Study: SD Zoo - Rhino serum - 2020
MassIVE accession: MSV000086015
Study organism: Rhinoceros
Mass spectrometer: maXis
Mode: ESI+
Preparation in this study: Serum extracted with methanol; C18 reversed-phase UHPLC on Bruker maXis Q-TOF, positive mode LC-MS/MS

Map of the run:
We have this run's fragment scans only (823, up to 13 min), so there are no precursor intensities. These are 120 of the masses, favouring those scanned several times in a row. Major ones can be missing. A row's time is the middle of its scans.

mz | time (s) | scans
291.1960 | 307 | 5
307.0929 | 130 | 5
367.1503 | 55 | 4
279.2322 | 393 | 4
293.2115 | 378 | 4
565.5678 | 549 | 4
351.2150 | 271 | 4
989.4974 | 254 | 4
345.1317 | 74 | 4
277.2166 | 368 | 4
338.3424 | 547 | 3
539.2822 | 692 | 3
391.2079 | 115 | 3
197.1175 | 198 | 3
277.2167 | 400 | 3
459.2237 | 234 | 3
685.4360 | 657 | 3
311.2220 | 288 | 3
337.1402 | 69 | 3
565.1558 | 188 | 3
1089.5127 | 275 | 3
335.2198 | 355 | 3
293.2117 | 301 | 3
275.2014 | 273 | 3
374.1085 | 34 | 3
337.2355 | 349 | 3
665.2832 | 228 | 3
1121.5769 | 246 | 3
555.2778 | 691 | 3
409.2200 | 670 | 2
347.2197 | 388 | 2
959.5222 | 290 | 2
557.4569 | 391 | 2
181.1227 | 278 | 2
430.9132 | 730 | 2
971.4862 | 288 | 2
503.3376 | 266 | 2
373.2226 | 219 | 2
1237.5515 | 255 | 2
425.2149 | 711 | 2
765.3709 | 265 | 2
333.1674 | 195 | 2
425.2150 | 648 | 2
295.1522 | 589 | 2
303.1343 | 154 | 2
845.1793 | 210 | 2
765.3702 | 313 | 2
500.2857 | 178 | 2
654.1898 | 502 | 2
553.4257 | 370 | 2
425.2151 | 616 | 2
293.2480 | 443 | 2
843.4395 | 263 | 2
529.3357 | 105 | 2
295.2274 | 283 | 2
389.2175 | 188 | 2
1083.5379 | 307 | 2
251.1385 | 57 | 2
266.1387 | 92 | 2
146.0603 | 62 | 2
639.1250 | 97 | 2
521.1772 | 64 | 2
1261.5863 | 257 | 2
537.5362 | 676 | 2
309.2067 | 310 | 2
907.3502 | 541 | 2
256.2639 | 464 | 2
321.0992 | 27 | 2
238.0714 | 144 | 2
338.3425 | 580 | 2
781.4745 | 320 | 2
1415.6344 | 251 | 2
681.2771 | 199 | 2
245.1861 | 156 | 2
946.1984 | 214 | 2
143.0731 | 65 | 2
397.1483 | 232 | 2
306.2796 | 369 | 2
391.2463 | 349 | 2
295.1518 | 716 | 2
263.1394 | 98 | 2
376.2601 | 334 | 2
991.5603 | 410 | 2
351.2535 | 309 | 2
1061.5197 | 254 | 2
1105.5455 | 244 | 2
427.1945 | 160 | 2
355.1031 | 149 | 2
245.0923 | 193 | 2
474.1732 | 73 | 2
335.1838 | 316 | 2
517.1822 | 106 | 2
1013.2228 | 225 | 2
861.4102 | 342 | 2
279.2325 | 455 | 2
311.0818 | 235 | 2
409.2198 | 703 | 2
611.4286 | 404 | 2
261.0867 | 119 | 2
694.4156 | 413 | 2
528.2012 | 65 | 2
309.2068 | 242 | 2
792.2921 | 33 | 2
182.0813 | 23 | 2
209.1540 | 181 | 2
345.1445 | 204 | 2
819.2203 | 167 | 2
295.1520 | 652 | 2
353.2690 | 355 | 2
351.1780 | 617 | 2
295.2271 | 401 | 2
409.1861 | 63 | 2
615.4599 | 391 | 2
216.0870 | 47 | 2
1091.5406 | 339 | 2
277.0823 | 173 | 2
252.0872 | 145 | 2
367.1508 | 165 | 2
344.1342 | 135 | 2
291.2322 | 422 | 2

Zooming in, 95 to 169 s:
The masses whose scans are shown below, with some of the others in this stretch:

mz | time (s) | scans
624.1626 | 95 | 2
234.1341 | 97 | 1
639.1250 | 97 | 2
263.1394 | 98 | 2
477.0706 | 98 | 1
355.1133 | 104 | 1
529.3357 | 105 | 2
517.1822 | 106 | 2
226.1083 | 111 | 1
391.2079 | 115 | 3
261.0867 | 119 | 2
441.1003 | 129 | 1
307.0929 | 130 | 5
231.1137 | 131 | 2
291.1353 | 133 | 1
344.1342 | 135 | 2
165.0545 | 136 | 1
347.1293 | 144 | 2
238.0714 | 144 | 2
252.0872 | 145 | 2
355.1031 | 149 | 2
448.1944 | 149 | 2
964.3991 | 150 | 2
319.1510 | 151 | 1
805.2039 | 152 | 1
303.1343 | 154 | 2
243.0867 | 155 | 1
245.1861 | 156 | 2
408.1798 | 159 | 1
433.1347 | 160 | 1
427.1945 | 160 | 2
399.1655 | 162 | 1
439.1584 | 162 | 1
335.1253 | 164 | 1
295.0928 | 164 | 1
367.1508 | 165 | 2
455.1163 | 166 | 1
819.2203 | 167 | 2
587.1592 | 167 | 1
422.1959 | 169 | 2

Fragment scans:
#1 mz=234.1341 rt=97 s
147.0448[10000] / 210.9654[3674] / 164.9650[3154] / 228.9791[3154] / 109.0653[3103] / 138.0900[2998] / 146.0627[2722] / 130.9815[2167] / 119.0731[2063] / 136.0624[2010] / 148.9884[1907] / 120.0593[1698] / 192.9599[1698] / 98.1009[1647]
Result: Tentative composition C10H20NO5+. This spectrum alone may not be enough to confirm it. Some main peaks are unassigned, so the spectrum may be mixed.

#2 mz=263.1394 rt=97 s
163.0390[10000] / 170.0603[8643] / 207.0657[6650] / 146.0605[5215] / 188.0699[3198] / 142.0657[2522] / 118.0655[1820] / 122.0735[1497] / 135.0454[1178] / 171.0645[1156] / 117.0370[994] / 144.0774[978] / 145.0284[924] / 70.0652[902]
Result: Tentatively CC(CO)NC(Cc1c[nH]c2ccccc12)C(=O)O or a related isomer (C14H18N2O3, [M+H]+).
Annotated peaks:
70.0652 = C4H8N+ (loss of C10H11NO3)
118.0655 = C8H8N+ (loss of C6H11NO3)
122.0735 = C8H10O+•
135.0454 = C8H7O2+ (loss of C6H12N2O)
142.0657 = C10H8N+ (loss of C4H11NO3)
145.0284 = C9H5O2+ (loss of C5H14N2O)
146.0605 = C9H8NO+ (loss of C5H11NO2)
163.0390 = C9H7O3+ (loss of C5H12N2)
170.0603 = C11H8NO+
Possible structures for C14H18N2O3 [M+H]+ (probability):
CC(CO)NC(Cc1c[nH]c2ccccc12)C(=O)O (45%)
2-(2-hydroxypropylamino)-3-(1H-indol-3-yl)propanoic acid, CC(O)CNC(Cc1c[nH]c2ccccc12)C(=O)O (9%)
O=C(O)C(Cc1c[nH]c2ccccc12)NCCCO (in silico) (3%)
something else (43%)

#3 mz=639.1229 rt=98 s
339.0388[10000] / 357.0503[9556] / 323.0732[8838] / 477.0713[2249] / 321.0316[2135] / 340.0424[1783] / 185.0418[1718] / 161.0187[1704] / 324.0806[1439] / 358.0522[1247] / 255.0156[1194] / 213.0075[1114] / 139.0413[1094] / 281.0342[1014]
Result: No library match. Formula: undetermined. Precursor loses C6H10O5 to 477.0713.

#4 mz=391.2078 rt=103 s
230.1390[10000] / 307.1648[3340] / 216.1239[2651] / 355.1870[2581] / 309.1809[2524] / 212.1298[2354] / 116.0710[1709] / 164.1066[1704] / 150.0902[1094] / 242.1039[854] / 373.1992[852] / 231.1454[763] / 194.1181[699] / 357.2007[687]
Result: Likely formula C17H30N2O8 ([M+H]+, ion C17H31N2O8+). Likely class: Carboxylic acids and derivatives.
Annotated peaks:
116.0710 = C5H10NO2+
194.1181 = C11H16NO2+ (loss of C6H15NO6)
212.1298 = C11H18NO3+ (loss of C6H13NO5)
216.1239 = C10H18NO4+ (loss of C7H13NO4)
230.1390 = C11H20NO4+ (loss of C6H11NO4)
242.1039 = C11H16NO5+ (loss of C6H15NO3)
309.1809 = C16H25N2O4+
355.1870 = C17H27N2O6+ (loss of 2 H2O)
373.1992 = C17H29N2O7+ (loss of H2O)
Possible structures for C17H30N2O8 [M+H]+ (probability):
CC(C)CC(NCC(=O)C(O)C(O)C(O)CO)C(=O)N1CCCC1C(=O)O (in silico) (17%)
CCC(C)C(NCC(=O)C(O)C(O)C(O)CO)C(=O)N1CCCC1C(=O)O (in silico) (3%)
something else (80%)

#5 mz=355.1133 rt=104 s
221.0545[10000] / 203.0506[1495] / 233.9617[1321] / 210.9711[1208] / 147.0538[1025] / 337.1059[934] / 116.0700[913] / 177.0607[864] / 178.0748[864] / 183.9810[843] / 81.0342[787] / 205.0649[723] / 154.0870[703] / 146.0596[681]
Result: Likely formula C15H18N2O8 ([M+H]+, ion C15H19N2O8+). This scan alone may not settle the call.
Annotated peaks:
81.0342 = C5H5O+
154.0870 = C8H12NO2+

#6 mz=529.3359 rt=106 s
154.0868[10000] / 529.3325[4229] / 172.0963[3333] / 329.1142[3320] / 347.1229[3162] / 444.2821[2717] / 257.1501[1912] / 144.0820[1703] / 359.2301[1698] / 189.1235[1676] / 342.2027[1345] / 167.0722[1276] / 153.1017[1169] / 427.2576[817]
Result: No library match. Formula: undetermined. Fragments with one fitting formula: 154.0868 C8H12NO2+, 144.0820 C10H10N+.

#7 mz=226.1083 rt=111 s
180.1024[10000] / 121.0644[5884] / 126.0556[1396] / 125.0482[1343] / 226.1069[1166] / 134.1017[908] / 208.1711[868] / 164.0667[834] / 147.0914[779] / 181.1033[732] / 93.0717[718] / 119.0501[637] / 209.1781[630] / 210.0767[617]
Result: Tentative composition C11H16NO4+.
Annotated peaks:
119.0501 = C8H7O+ (loss of C3H9NO3)
121.0644 = C8H9O+ (loss of C3H7NO3)
125.0482 = C6H7NO2+•
126.0556 = C6H8NO2+ (loss of C5H8O2)
180.1024 = C10H14NO2+ (loss of CH2O2)
210.0767 = C10H12NO4+ (loss of CH4)
226.1069 = C11H16NO4+ (precursor)
Possible structures for C11H15NO4 [M+H]+ (probability):
3-hydroxy-2-[2-(4-hydroxyphenyl)ethylamino]propanoic acid, O=C(O)C(CO)NCCc1ccc(O)cc1 (29%)
something else (71%)

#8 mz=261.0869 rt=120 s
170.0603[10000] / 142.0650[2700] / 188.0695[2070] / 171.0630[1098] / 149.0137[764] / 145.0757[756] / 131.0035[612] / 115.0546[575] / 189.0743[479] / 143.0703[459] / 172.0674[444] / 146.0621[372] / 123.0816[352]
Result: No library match. Ranked ion formulas (unconfirmed): C13H13N2O4+ 0.40. Fragments with one fitting formula: 115.0546 C9H7+.

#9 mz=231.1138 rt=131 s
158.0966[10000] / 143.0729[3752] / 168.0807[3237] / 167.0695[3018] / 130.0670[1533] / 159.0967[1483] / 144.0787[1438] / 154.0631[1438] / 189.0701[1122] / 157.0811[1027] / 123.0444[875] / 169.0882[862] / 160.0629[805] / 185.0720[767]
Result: [M+H]+ of C13H14N2O2, probably Tetrahydroharman-3-carboxylic acid, CC1NC(C(=O)O)Cc2c1[nH]c1ccccc21. Likely class: Harmala alkaloids.
Annotated peaks:
123.0444 = C7H7O2+ (loss of C6H8N2)
143.0729 = C10H9N+•
158.0966 = C11H12N+ (loss of C2H3NO2)
168.0807 = C12H10N+ (loss of CH5NO2)
185.0720 = C11H9N2O+ (loss of C2H6O)
Possible structures for C13H14N2O2 [M+H]+ (probability):
Tetrahydroharman-3-carboxylic acid, CC1NC(C(=O)O)Cc2c1[nH]c1ccccc21 (82%)
something else (18%)

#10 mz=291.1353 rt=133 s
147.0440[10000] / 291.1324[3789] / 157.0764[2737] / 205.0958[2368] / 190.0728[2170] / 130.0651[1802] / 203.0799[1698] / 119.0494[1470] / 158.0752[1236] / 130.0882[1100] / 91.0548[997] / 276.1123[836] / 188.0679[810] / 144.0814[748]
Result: Likely formula C15H18N2O4 ([M+H]+, ion C15H19N2O4+). This scan alone may not settle the call.
Annotated peaks:
91.0548 = C7H7+
119.0494 = C8H7O+ (loss of C7H12N2O3)
130.0651 = C9H8N+ (loss of C6H11NO4)
144.0814 = C10H10N+ (loss of C5H9NO4)
147.0440 = C9H7O2+ (loss of C6H12N2O2)
157.0764 = C10H9N2+ (loss of C5H10O4)
291.1324 = C15H19N2O4+ (precursor)

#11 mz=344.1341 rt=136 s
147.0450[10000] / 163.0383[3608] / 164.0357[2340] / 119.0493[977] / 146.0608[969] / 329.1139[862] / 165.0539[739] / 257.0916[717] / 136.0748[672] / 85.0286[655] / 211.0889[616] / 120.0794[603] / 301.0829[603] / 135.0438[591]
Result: Ion formula C15H22NO8+; adduct and structure open. This scan alone may not settle the call.
Annotated peaks:
85.0286 = C4H5O2+
119.0493 = C8H7O+
135.0438 = C8H7O2+
147.0450 = C9H7O2+ (loss of C6H15NO6)
164.0357 = C8H6NO3+ (loss of C7H16O5)

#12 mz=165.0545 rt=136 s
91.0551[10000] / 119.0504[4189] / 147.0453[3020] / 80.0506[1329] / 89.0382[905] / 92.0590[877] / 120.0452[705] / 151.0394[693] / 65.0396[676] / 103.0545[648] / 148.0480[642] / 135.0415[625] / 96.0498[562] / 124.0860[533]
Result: Ion formula C9H9O3+; adduct and structure open. Likely class: Cinnamic acids and derivatives.
Annotated peaks:
65.0396 = C5H5+ (loss of C4H4O3)
89.0382 = C7H5+ (loss of C2H4O3)
91.0551 = C7H7+ (loss of C2H2O3)
103.0545 = C8H7+ (loss of CH2O3)
119.0504 = C8H7O+ (loss of CH2O2)
147.0453 = C9H7O2+ (loss of H2O)
151.0394 = C8H7O3+ (loss of CH2)

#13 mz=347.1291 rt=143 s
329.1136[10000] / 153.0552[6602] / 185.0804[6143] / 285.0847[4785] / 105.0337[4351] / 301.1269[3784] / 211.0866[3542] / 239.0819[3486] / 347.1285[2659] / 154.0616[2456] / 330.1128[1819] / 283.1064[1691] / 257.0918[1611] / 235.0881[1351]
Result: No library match. Formula: undetermined. Fragments with one fitting formula: 154.0616 C6H8N3O2+, 153.0552 C8H9O3+.

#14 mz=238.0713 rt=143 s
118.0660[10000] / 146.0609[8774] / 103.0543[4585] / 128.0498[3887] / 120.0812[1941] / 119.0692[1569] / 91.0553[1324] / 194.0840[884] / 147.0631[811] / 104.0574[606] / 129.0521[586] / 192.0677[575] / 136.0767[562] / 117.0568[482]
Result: Likely formula C11H11NO5 ([M+H]+, ion C11H12NO5+).
Annotated peaks:
91.0553 = C7H7+ (loss of C4H5NO5)
103.0543 = C8H7+ (loss of C3H5NO5)
118.0660 = C8H8N+ (loss of C3H4O5)
120.0812 = C8H10N+ (loss of C3H2O5)
128.0498 = C9H6N+ (loss of C2H6O5)
136.0767 = C8H10NO+ (loss of C3H2O4)
146.0609 = C9H8NO+ (loss of C2H4O4)
Possible structures for C11H11NO5 [M+H]+ (probability):
N-(carboxycarbonyl)-phenylalanine, O=C(O)C(=O)NC(Cc1ccccc1)C(=O)O (49%)
something else (51%)

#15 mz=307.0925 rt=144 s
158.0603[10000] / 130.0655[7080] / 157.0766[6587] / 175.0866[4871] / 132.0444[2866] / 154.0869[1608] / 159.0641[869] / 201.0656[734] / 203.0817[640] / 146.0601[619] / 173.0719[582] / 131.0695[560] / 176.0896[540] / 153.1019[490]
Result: Likely formula C14H14N2O6 ([M+H]+, ion C14H15N2O6+). This scan alone may not settle the call.
Annotated peaks:
130.0655 = C9H8N+ (loss of C5H7NO6)
132.0444 = C8H6NO+ (loss of C6H9NO5)
146.0601 = C9H8NO+ (loss of C5H7NO5)
154.0869 = C8H12NO2+ (loss of C6H3NO4)
157.0766 = C10H9N2+ (loss of C4H6O6)
158.0603 = C10H8NO+ (loss of C4H7NO5)
173.0719 = C10H9N2O+ (loss of C4H6O5)
175.0866 = C10H11N2O+ (loss of C4H4O5)
203.0817 = C11H11N2O2+ (loss of C3H4O4)

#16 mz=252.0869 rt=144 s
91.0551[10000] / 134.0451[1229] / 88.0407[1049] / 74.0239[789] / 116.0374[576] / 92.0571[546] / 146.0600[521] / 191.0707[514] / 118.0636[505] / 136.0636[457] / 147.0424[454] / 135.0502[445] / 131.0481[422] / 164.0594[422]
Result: Likely formula C12H13NO5 ([M+H]+, ion C12H14NO5+). This scan alone may not settle the call.
Annotated peaks:
74.0239 = C2H4NO2+ (loss of C10H10O3)
91.0551 = C7H7+ (loss of C5H7NO5)
134.0451 = C4H8NO4+ (loss of C8H6O)
146.0600 = C9H8NO+ (loss of C3H6O4)
191.0707 = C11H11O3+ (loss of CH3NO2)
Possible structures for C12H13NO5 [M+H]+ (probability):
Phenylacetylaspartic acid, O=C(O)CC(NC(=O)Cc1ccccc1)C(=O)O (22%)
something else (78%)

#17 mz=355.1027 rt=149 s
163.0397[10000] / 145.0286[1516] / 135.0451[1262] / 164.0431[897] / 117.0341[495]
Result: Chlorogenic Acid, C16H18O9, [M+H]+, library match (level 2). SMILES O=C(C=Cc1ccc(O)c(O)c1)OC1CC(O)(C(=O)O)CC(O)C1O Could also be Cryptochlorogenic acid (O=C(C=Cc1ccc(O)c(O)c1)OC1C(O)CC(O)(C(=O)O)CC1O). Belongs to Organic oxygen compounds > Organooxygen compounds.
Annotated peaks:
117.0341 = C8H5O+
135.0451 = C8H7O2+
145.0286 = C9H5O2+
163.0397 = C9H7O3+ (loss of C7H12O6)

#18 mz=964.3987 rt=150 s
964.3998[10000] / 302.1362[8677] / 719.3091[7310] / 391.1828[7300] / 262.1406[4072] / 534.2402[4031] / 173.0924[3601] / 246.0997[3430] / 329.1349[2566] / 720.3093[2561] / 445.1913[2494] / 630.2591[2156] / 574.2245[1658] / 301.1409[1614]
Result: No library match. Formula: undetermined. Fragments with one fitting formula: 173.0924 C7H13N2O3+.

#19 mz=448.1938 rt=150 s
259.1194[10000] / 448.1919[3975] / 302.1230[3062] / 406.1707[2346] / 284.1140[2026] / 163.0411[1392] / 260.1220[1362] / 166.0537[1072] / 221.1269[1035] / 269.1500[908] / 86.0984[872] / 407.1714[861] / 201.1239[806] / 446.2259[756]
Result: Tentatively NC1=NC2NCC(CNc3ccc(C(=O)NC(CCC(=O)O)C(=O)O)cc3)NC2C(=O)N1 (C19H25N7O6, [M+H]+). Likely class: Carboxylic acids and derivatives. This scan alone may not settle the call.
Annotated peaks:
166.0537 = C11H6N2+•
201.1239 = C9H17N2O3+
269.1500 = C13H21N2O4+ (loss of C6H5N5O2)
284.1140 = C13H18NO6+ (loss of C6H8N6)
448.1919 = C19H26N7O6+ (precursor)
Possible structures for C19H25N7O6 [M+H]+ (probability):
NC1=NC2NCC(CNc3ccc(C(=O)NC(CCC(=O)O)C(=O)O)cc3)NC2C(=O)N1 (55%)
something else (45%)

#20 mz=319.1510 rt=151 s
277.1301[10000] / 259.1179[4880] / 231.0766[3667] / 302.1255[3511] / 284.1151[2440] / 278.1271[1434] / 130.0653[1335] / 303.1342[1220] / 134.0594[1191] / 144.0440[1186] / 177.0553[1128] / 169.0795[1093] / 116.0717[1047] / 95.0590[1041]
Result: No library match. Formula: undetermined. Precursor loses NH3 to 302.1255, H2O + NH3 to 284.1151, C8H13NO5 to 116.0717. Fragments with one fitting formula: 116.0717 C5H10NO2+.

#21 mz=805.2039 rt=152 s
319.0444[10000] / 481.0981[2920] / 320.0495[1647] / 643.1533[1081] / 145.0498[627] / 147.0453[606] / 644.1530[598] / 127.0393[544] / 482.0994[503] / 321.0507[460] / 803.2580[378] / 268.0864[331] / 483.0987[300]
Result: Likely formula C33H40O23 ([M+H]+, ion C33H41O23+).

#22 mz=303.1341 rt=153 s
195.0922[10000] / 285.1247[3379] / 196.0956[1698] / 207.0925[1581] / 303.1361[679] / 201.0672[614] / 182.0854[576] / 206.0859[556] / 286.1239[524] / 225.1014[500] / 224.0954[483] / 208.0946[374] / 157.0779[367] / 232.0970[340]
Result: Tentatively Aspergillspin B, OCC(O)C(O)CC(O)c1nccc2c1[nH]c1ccccc12 (C16H18N2O4, [M+H]+). Likely class: Harmala alkaloids.
Annotated peaks:
195.0922 = C13H11N2+ (loss of C3H8O4)
201.0672 = C11H9N2O2+ (loss of C5H10O2)
207.0925 = C14H11N2+
285.1247 = C16H17N2O3+ (loss of H2O)
303.1361 = C16H19N2O4+ (precursor)
Possible structures for C16H18N2O4 [M+H]+ (probability):
Aspergillspin B, OCC(O)C(O)CC(O)c1nccc2c1[nH]c1ccccc12 (61%)
something else (39%)

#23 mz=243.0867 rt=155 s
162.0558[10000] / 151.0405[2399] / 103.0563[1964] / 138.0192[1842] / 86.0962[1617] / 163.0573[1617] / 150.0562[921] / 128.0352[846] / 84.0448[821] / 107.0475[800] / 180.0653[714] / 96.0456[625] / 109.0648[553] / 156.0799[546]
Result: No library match. Formula: undetermined. Fragments with one fitting formula: 84.0448 C4H6NO+.

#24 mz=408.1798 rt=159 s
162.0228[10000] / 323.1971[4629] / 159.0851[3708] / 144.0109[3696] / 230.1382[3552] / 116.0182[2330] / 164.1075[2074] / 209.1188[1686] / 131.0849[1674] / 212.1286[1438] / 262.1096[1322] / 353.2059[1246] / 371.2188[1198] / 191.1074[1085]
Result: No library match. Formula: undetermined. Fragments with one fitting formula: 164.1075 C10H14NO+.

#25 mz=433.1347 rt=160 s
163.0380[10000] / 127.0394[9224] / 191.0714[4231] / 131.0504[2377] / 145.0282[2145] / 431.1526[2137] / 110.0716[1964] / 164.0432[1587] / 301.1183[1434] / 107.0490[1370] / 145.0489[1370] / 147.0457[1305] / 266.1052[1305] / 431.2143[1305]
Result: Ion formula C18H25O12+; adduct and structure open. This scan alone may not settle the call.

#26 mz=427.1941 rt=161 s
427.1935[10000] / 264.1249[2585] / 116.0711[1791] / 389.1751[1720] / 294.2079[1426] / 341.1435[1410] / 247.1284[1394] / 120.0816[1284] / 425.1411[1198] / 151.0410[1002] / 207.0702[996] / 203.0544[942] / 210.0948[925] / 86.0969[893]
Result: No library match. Formula: undetermined. Fragments with one fitting formula: 120.0816 C8H10N+, 116.0711 C5H10NO2+, 86.0969 C5H12N+. Commonly read as 120.0816 (phenylalanine immonium), 86.0969 (leucine or isoleucine immonium), though other structures fit.

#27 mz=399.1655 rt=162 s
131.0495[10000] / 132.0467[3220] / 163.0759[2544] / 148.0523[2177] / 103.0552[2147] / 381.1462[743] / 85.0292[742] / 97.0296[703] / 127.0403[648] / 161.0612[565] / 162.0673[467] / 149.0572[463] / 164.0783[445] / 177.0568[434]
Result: Ion formula C19H27O9+; adduct and structure open.
Annotated peaks:
85.0292 = C4H5O2+
97.0296 = C5H5O2+
103.0552 = C8H7+
127.0403 = C6H7O3+
131.0495 = C9H7O+
148.0523 = C9H8O2+•
161.0612 = C10H9O2+
163.0759 = C10H11O2+

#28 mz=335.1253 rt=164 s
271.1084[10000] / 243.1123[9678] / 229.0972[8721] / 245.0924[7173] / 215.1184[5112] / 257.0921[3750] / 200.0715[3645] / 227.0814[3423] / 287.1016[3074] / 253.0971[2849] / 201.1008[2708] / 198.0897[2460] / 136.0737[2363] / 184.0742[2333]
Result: Tentative composition C16H19N2O6+. This scan alone may not settle the call.
Annotated peaks:
198.0897 = C10H14O4+•
200.0715 = C12H10NO2+ (loss of C4H9NO4)
215.1184 = C13H15N2O+ (loss of C3H4O5)
229.0972 = C13H13N2O2+ (loss of C3H6O4)
245.0924 = C13H13N2O3+ (loss of C3H6O3)
257.0921 = C14H13N2O3+ (loss of C2H6O3)
271.1084 = C15H15N2O3+ (loss of CH2O2 + H2O)

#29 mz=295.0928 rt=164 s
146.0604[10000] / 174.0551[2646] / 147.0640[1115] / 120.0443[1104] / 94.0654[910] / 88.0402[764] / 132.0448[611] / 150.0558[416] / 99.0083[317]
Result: Likely formula C13H14N2O6 ([M+H]+, ion C13H15N2O6+).
Annotated peaks:
88.0402 = C3H6NO2+
94.0654 = C6H8N+
120.0443 = C7H6NO+ (loss of C6H9NO5)
132.0448 = C8H6NO+ (loss of C5H9NO5)
146.0604 = C9H8NO+ (loss of C4H7NO5)
150.0558 = C8H8NO2+ (loss of C5H7NO4)
174.0551 = C10H8NO2+ (loss of C3H7NO4)
Possible structures for C13H14N2O6 [M+H]+ (probability):
Nc1ccccc1C(=O)CC(NC(=O)CC(=O)O)C(=O)O (in silico) (17%)
something else (83%)

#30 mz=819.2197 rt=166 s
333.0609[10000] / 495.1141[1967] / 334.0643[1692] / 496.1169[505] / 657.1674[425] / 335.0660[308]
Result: Likely formula C34H42O23 ([M+H]+, ion C34H43O23+).
Annotated peaks:
333.0609 = C16H13O8+
495.1141 = C22H23O13+
657.1674 = C28H33O18+ (loss of C6H10O5)

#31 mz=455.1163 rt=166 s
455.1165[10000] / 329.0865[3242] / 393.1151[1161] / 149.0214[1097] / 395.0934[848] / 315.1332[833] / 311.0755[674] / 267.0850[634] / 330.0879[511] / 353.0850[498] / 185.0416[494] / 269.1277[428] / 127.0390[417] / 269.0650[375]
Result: Likely formula C18H24O12 ([M+Na]+, ion C18H24NaO12+). Another ion of the same compound would help confirm this.
Annotated peaks:
127.0390 = C6H7O3+
149.0214 = C6H6NaO3+
267.0850 = C11H16NaO6+ (loss of C7H8O6)
269.0650 = C10H14NaO7+ (loss of C8H10O5)
311.0755 = C12H16NaO8+ (loss of C6H8O4)
329.0865 = C12H18NaO9+ (loss of C6H6O3)
353.0850 = C14H18NaO9+ (loss of C4H6O3)
455.1165 = C18H24NaO12+ (precursor)

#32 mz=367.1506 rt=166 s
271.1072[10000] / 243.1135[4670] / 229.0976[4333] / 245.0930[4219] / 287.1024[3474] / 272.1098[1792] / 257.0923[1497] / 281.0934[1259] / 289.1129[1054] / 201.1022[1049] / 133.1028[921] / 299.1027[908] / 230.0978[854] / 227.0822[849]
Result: Likely formula C17H22N2O7 ([M+H]+, ion C17H23N2O7+).
Annotated peaks:
201.1022 = C12H13N2O+ (loss of C5H10O6)
229.0976 = C13H13N2O2+ (loss of C4H10O5)
243.1135 = C14H15N2O2+ (loss of C3H8O5)
245.0930 = C13H13N2O3+ (loss of C4H10O4)
257.0923 = C14H13N2O3+
271.1072 = C12H17NO6+•
281.0934 = C16H13N2O3+
299.1027 = C16H15N2O4+

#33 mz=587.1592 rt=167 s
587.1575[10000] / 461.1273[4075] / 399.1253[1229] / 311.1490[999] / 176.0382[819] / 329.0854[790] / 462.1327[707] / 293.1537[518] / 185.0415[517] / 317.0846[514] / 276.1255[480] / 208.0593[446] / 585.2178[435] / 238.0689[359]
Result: Likely formula C23H32O16 ([M+Na]+, ion C23H32NaO16+). Likely class: Saccharolipids.
Annotated peaks:
293.1537 = C20H21O2+
317.0846 = C11H18NaO9+
329.0854 = C12H18NaO9+
461.1273 = C17H26NaO13+ (loss of C6H6O3)
587.1575 = C23H32NaO16+ (precursor)
Possible structures for C23H32O16 [M+Na]+ (probability):
Cc1occc(=O)c1OC1OC(COC(=O)CC(C)(O)CC(=O)O)C(O)C(O)C1OC1OCC(O)(CO)C1O (39%)
something else (61%)

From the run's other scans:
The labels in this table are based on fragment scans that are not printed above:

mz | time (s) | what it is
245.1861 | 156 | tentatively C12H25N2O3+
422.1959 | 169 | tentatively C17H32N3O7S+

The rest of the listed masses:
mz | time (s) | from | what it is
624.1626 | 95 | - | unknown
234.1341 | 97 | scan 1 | tentatively C10H20NO5+ (the spectrum may be mixed)
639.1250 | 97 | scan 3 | unknown
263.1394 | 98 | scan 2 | tentatively CC(CO)NC(Cc1c[nH]c2ccccc12)C(=O)O or an isomer, C14H18N2O3 [M+H]+
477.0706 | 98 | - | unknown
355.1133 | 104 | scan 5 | probably C15H18N2O8 [M+H]+
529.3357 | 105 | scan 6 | unknown
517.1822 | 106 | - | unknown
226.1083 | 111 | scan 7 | tentatively C11H16NO4+
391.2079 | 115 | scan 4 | probably C17H30N2O8 [M+H]+
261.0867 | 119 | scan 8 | unknown
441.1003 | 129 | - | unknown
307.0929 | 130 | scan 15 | probably C14H14N2O6 [M+H]+
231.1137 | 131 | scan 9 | likely Tetrahydroharman-3-carboxylic acid, C13H14N2O2 [M+H]+
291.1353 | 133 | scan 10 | probably C15H18N2O4 [M+H]+
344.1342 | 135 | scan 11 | probably C15H22NO8+
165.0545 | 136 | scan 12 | C9H9O3+
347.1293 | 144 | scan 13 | unknown
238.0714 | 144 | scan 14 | probably C11H11NO5 [M+H]+
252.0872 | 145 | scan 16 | probably C12H13NO5 [M+H]+
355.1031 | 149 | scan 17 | putatively Chlorogenic Acid or an isomer, C16H18O9 [M+H]+
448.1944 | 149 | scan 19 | tentatively NC1=NC2NCC(CNc3ccc(C(=O)NC(CCC(=O)O)C(=O)O)cc3)NC2C(=O)N1, C19H25N7O6 [M+H]+
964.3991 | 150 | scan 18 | unknown
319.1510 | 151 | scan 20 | unknown
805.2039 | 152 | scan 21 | probably C33H40O23 [M+H]+
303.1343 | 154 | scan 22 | tentatively Aspergillspin B, C16H18N2O4 [M+H]+
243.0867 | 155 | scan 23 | unknown
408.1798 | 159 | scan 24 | unknown
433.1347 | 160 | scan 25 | probably C18H25O12+
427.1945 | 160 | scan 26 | unknown
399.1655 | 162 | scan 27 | C19H27O9+
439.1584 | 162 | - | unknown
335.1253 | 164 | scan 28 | tentatively C16H19N2O6+
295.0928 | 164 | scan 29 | probably C13H14N2O6 [M+H]+
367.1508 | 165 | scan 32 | probably C17H22N2O7 [M+H]+
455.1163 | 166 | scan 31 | probably C18H24O12 [M+Na]+
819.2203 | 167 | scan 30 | probably C34H42O23 [M+H]+
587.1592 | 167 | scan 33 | probably C23H32O16 [M+Na]+